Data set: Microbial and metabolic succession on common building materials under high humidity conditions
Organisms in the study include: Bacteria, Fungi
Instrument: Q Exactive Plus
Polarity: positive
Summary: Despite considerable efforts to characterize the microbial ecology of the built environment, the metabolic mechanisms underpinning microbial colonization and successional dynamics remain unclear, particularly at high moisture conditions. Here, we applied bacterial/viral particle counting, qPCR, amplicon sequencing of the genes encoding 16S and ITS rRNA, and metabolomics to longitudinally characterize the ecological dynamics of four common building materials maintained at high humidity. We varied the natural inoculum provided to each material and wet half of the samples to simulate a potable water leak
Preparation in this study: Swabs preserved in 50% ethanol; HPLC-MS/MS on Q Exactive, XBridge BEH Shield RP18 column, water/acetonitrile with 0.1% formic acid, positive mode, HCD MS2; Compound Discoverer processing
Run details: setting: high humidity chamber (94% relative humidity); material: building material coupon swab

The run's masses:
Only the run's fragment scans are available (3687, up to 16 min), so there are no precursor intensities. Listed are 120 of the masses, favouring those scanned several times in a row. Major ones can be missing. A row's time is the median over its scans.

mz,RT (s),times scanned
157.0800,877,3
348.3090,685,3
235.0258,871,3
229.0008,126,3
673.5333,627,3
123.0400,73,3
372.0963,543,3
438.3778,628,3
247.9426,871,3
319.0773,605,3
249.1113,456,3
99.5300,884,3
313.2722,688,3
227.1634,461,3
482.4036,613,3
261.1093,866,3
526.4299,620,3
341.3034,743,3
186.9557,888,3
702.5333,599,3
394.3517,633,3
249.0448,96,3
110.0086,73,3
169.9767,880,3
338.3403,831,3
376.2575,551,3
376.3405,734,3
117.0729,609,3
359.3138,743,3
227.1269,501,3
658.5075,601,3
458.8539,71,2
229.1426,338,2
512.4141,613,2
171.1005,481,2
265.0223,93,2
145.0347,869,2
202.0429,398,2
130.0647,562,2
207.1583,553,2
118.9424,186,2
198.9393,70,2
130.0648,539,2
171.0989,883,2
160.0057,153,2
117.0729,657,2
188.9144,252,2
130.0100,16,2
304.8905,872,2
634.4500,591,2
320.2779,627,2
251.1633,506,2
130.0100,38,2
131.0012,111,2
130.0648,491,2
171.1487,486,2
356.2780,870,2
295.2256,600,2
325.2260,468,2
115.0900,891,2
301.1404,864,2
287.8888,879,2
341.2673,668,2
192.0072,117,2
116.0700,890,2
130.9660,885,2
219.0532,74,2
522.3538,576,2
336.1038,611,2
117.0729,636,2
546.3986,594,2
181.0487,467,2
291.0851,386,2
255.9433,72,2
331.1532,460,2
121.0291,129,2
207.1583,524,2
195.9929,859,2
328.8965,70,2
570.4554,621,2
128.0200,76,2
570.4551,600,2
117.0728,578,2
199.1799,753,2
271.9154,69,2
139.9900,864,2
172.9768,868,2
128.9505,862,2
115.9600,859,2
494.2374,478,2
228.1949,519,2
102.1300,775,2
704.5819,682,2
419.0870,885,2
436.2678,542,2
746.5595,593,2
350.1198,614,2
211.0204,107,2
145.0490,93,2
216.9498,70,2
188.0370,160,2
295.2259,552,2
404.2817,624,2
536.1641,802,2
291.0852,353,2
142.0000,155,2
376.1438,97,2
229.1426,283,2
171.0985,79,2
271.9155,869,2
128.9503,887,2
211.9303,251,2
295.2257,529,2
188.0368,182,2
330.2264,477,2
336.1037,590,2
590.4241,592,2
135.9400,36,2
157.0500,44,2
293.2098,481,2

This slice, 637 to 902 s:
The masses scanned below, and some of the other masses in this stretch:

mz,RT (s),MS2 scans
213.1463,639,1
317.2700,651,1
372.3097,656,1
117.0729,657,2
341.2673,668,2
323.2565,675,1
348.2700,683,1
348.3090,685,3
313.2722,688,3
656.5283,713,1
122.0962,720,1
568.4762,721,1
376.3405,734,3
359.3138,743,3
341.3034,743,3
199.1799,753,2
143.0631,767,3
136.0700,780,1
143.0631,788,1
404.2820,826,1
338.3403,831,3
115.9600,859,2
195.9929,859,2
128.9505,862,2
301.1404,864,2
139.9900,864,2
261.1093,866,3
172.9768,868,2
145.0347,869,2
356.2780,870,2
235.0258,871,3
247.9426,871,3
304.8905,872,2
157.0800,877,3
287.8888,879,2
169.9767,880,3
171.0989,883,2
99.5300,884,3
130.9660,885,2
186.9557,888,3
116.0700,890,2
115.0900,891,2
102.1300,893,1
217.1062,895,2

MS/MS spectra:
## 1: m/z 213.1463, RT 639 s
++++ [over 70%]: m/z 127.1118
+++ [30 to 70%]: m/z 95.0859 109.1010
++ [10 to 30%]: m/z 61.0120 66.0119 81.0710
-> C12H21O3+; most likely C12H20O3 as [M+H]+. No structure assigned.
Peak assignments:
  81.0710: C6H9+
  95.0859: C7H11+
  109.1010: C8H13+
  127.1118: C8H15O+ (loss of C4H6O2)

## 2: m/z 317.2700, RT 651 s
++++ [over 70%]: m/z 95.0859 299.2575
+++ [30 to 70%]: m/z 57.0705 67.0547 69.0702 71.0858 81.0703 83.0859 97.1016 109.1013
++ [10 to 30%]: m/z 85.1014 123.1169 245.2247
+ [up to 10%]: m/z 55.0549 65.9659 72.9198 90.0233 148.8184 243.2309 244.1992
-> Formula C18H36O4, ion [M+H]+. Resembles 9,10-Dihydroxystearic acid (OC(=O)CCCCCCCC(O)C(O)CCCCCCCC) but not peak for peak; possibly an isomer. In shorthand, FA 18:0;O2. Branching and double-bond position are not determined by this spectrum.
Peak assignments:
  55.0549: C4H7+
  57.0705: C4H9+
  67.0547: C5H7+
  69.0702: C5H9+
  71.0858: C5H11+
  81.0703: C6H9+
  83.0859: C6H11+
  95.0859: C7H11+
  97.1016: C7H13+
  109.1013: C8H13+

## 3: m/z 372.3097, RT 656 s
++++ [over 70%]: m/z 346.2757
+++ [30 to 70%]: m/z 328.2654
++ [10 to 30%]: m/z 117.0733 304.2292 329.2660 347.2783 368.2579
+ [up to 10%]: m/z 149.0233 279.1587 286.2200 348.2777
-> Ion formula probably C21H42NO4+. Some main peaks are unassigned, so the spectrum may be mixed.

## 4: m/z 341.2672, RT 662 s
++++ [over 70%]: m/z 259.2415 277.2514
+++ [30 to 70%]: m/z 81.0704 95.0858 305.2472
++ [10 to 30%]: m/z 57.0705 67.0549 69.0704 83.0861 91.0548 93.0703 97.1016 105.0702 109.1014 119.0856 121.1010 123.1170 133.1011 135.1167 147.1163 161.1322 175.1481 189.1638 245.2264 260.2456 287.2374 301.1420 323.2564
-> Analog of Neodihydroprotolichesterinic acid (CC1C(=O)OC(CCCCCCCCCC(C)(C)C)C1C(=O)O); mass difference +14.0157, +CH2. That gives C20H36O4 ([M+H]+). Likely change: one more CH2 (methylated form or homolog). Treat the relationship as a lead only.
Peak assignments:
  57.0705: C4H9+
  67.0549: C5H7+
  69.0704: C5H9+
  81.0704: C6H9+
  83.0861: C6H11+
  91.0548: C7H7+
  93.0703: C7H9+
  95.0858: C7H11+
  97.1016: C7H13+
  105.0702: C8H9+
  109.1014: C8H13+
  119.0856: C9H11+
  121.1010: C9H13+
  123.1170: C9H15+
  133.1011: C10H13+
  135.1167: C10H15+
  147.1163: C11H15+
  161.1322: C12H17+
  175.1481: C13H19+
  245.2264: C18H29+
  259.2415: C19H31+
  277.2514: C19H33O+ (loss of CH2O2 + H2O)
  287.2374: C20H31O+ (loss of 3 H2O)
  305.2472: C20H33O2+ (loss of 2 H2O)
  323.2564: C20H35O3+ (loss of H2O)

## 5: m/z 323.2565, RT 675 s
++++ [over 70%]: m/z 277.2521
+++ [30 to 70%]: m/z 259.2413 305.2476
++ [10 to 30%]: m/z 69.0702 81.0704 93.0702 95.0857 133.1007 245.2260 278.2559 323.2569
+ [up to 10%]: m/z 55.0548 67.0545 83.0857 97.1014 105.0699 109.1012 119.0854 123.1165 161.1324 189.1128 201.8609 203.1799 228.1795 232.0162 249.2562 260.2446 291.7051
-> Composition C20H35O3+; not identified further.
Peak assignments:
  55.0548: C4H7+
  67.0545: C5H7+
  69.0702: C5H9+
  81.0704: C6H9+
  83.0857: C6H11+
  93.0702: C7H9+
  95.0857: C7H11+
  97.1014: C7H13+
  105.0699: C8H9+
  109.1012: C8H13+
  119.0854: C9H11+
  123.1165: C9H15+
  133.1007: C10H13+
  161.1324: C12H17+
  203.1799: C15H23+
  245.2260: C18H29+ (loss of C2H6O3)
  249.2562: C18H33+ (loss of C2H2O3)
  259.2413: C19H31+ (loss of CH2O2 + H2O)
  277.2521: C19H33O+ (loss of CH2O2)
  305.2476: C20H33O2+ (loss of H2O)
  323.2569: C20H35O3+ precursor

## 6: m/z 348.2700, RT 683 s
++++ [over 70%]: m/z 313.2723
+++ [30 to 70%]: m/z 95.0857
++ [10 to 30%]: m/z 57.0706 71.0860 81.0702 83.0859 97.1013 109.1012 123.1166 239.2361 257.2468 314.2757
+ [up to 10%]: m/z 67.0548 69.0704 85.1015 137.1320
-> By mass alone: 123.1166 C9H15+, 109.1012 C8H13+, 97.1013 C7H13+, 95.0857 C7H11+, 85.1015 C6H13+, 83.0859 C6H11+, 81.0702 C6H9+, 71.0860 C5H11+, 69.0704 C5H9+, 67.0548 C5H7+, 57.0706 C4H9+.

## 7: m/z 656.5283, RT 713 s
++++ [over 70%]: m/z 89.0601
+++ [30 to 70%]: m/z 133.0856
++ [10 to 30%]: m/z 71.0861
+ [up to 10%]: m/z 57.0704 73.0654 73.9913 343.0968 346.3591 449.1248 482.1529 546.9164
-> C34H74NO10+; most likely C34H70O10 as [M+NH4]+. No structure assigned.
Possible structures for C34H70O10 [M+NH4]+ (probability):
  CCCCCCCCCCCCCCCCOCCOCCOCCOCCOCCOCCOCCOCCOCCO, p=51%
  something else, p=49%
Peak assignments:
  57.0704: C4H9+
  71.0861: C5H11+
  73.0654: C4H9O+

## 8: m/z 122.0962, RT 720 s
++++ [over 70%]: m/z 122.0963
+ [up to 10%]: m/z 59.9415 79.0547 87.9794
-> Composition C8H12N+; not identified further.

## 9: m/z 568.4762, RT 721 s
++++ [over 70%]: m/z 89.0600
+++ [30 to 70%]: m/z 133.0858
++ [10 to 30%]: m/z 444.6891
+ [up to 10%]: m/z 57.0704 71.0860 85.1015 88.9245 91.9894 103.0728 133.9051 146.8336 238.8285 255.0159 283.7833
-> C30H66NO8+; most likely C30H62O8 as [M+NH4]+. No structure assigned.
Possible structures for C30H62O8 [M+NH4]+ (probability):
  CCCCCCCCCCCCCCCCOCCOCCOCCOCCOCCOCCOCCO, p=51%
  something else, p=49%
Peak assignments:
  57.0704: C4H9+
  71.0860: C5H11+
  85.1015: C6H13+

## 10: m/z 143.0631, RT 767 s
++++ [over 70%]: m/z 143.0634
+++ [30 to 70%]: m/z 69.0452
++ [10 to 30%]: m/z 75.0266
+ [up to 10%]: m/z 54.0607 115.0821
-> C6H11N2S+; most likely C6H10N2S as [M+H]+. No structure assigned.
Possible structures for C6H10N2S [M+H]+ (probability):
  3-imidazol-1-ylpropane-1-thiol, SCCCn1ccnc1, p=28%
  1-imidazol-1-ylpropane-2-thiol, CC(S)Cn1ccnc1, p=6%
  2-pyrazol-1-ylpropane-2-thiol, CC(C)(S)n1cccn1, p=5%
  something else, p=61%
Peak assignments:
  69.0452: C3H5N2+ (loss of C3H6S)
  75.0266: C3H7S+ (loss of C3H4N2)
  143.0634: C6H11N2S+ precursor

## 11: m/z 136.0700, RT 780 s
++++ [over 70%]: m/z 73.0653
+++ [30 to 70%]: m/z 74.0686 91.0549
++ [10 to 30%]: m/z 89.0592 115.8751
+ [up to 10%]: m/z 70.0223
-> Unknown.

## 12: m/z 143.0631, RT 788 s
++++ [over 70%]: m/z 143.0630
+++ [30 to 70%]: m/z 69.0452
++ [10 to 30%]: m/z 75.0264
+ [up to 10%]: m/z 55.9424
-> C6H11N2S+; most likely C6H10N2S as [M+H]+. No structure assigned.
Possible structures for C6H10N2S [M+H]+ (probability):
  3-imidazol-1-ylpropane-1-thiol, SCCCn1ccnc1, p=26%
  1-imidazol-1-ylpropane-2-thiol, CC(S)Cn1ccnc1, p=6%
  2-pyrazol-1-ylpropane-2-thiol, CC(C)(S)n1cccn1, p=6%
  something else, p=62%
Peak assignments:
  69.0452: C3H5N2+ (loss of C3H6S)
  75.0264: C3H7S+ (loss of C3H4N2)
  143.0630: C6H11N2S+ precursor

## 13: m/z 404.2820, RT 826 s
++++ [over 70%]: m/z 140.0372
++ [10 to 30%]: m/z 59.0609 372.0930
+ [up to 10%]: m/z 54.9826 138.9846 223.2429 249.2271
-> C21H42NO4S+; most likely C21H41NO4S as [M+H]+. No structure assigned.
Possible structures for C21H41NO4S [M+H]+ (probability):
  2-[methyl-[(Z)-octadec-9-enoyl]amino]ethanesulfonic acid, CCCCCCCCC=CCCCCCCCC(=O)N(C)CCS(=O)(=O)O, p=54%
  something else, p=46%
Peak assignments:
  140.0372: C3H10NO3S+
  223.2429: C16H31+

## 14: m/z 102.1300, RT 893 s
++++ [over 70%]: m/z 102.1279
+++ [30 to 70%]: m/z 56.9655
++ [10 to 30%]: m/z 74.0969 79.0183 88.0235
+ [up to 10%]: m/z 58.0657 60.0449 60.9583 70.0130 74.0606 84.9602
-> C6H16N+; most likely C6H15N as [M+H]+. No structure assigned.

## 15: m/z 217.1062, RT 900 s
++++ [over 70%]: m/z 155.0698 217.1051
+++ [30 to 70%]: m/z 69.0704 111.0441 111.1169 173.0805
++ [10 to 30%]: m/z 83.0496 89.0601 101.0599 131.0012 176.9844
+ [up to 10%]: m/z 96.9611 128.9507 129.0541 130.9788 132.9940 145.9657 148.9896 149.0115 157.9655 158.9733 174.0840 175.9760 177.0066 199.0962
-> C10H17O5+; most likely C10H16O5 as [M+H]+. No structure assigned.
Peak assignments:
  69.0704: C5H9+
  83.0496: C5H7O+
  89.0601: C4H9O2+
  101.0599: C5H9O2+
  111.0441: C6H7O2+
  111.1169: C8H15+
  129.0541: C6H9O3+ (loss of C4H8O2)
  155.0698: C8H11O3+ (loss of C2H6O2)
  173.0805: C8H13O4+ (loss of C2H4O)
  199.0962: C10H15O4+ (loss of H2O)
  217.1051: C10H17O5+ precursor

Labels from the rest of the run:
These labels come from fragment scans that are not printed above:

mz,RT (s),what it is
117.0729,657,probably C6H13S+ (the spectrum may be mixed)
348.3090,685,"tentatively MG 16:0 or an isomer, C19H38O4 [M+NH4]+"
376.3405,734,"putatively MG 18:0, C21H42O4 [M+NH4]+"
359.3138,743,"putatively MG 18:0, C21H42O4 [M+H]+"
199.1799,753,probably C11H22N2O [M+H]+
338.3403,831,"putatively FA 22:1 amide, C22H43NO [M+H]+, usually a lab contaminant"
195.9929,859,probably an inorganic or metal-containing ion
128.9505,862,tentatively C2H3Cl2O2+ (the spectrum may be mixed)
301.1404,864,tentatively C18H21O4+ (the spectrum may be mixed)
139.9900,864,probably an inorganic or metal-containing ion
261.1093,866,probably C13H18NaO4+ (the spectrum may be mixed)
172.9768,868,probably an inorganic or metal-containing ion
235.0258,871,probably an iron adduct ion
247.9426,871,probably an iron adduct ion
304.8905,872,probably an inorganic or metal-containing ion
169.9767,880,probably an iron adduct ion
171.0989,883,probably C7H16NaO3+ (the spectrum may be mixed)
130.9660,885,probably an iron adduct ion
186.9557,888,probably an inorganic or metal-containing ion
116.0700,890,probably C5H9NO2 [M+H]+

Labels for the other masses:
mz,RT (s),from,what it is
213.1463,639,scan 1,probably C12H20O3 [M+H]+
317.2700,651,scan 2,"tentatively 9,10-Dihydroxystearic acid or an isomer, C18H36O4 [M+H]+"
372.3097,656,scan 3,tentatively C21H42NO4+ (the spectrum may be mixed)
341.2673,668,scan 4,probably C20H36O4 [M+H]+
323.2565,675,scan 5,C20H35O3+
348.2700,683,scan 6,unassigned
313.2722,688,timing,probably [M+H-H2O]+ of the molecule that gives 348.3090 (tentatively MG 16:0 or an isomer)
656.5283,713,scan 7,probably C34H70O10 [M+NH4]+
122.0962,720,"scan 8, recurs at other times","probably C8H12N+ (perhaps background, or a peak's tail)"
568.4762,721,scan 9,probably C30H62O8 [M+NH4]+
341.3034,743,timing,probably [M+H-H2O]+ of the molecule that gives 359.3138 (putatively MG 18:0)
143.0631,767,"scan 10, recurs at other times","probably C6H10N2S [M+H]+ (perhaps background, or a peak's tail)"
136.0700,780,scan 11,unassigned
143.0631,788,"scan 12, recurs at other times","probably C6H10N2S [M+H]+ (perhaps background, or a peak's tail)"
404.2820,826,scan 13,probably C21H41NO4S [M+H]+
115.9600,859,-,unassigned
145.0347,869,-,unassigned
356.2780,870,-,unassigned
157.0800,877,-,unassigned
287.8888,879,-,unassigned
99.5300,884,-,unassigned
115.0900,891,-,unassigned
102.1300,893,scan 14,probably C6H15N [M+H]+
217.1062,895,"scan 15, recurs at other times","probably C10H16O5 [M+H]+ (perhaps background, or a peak's tail)"

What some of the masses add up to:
- At 685 s, 2 masses probably come from one molecule, tentatively MG 16:0 or an isomer (C19H38O4): 348.3090 [M+NH4]+ and 313.2722 [M+H-H2O]+.
- At 743 s, 2 masses probably come from one molecule, putatively MG 18:0 (C21H42O4): 359.3138 [M+H]+ and 341.3034 [M+H-H2O]+.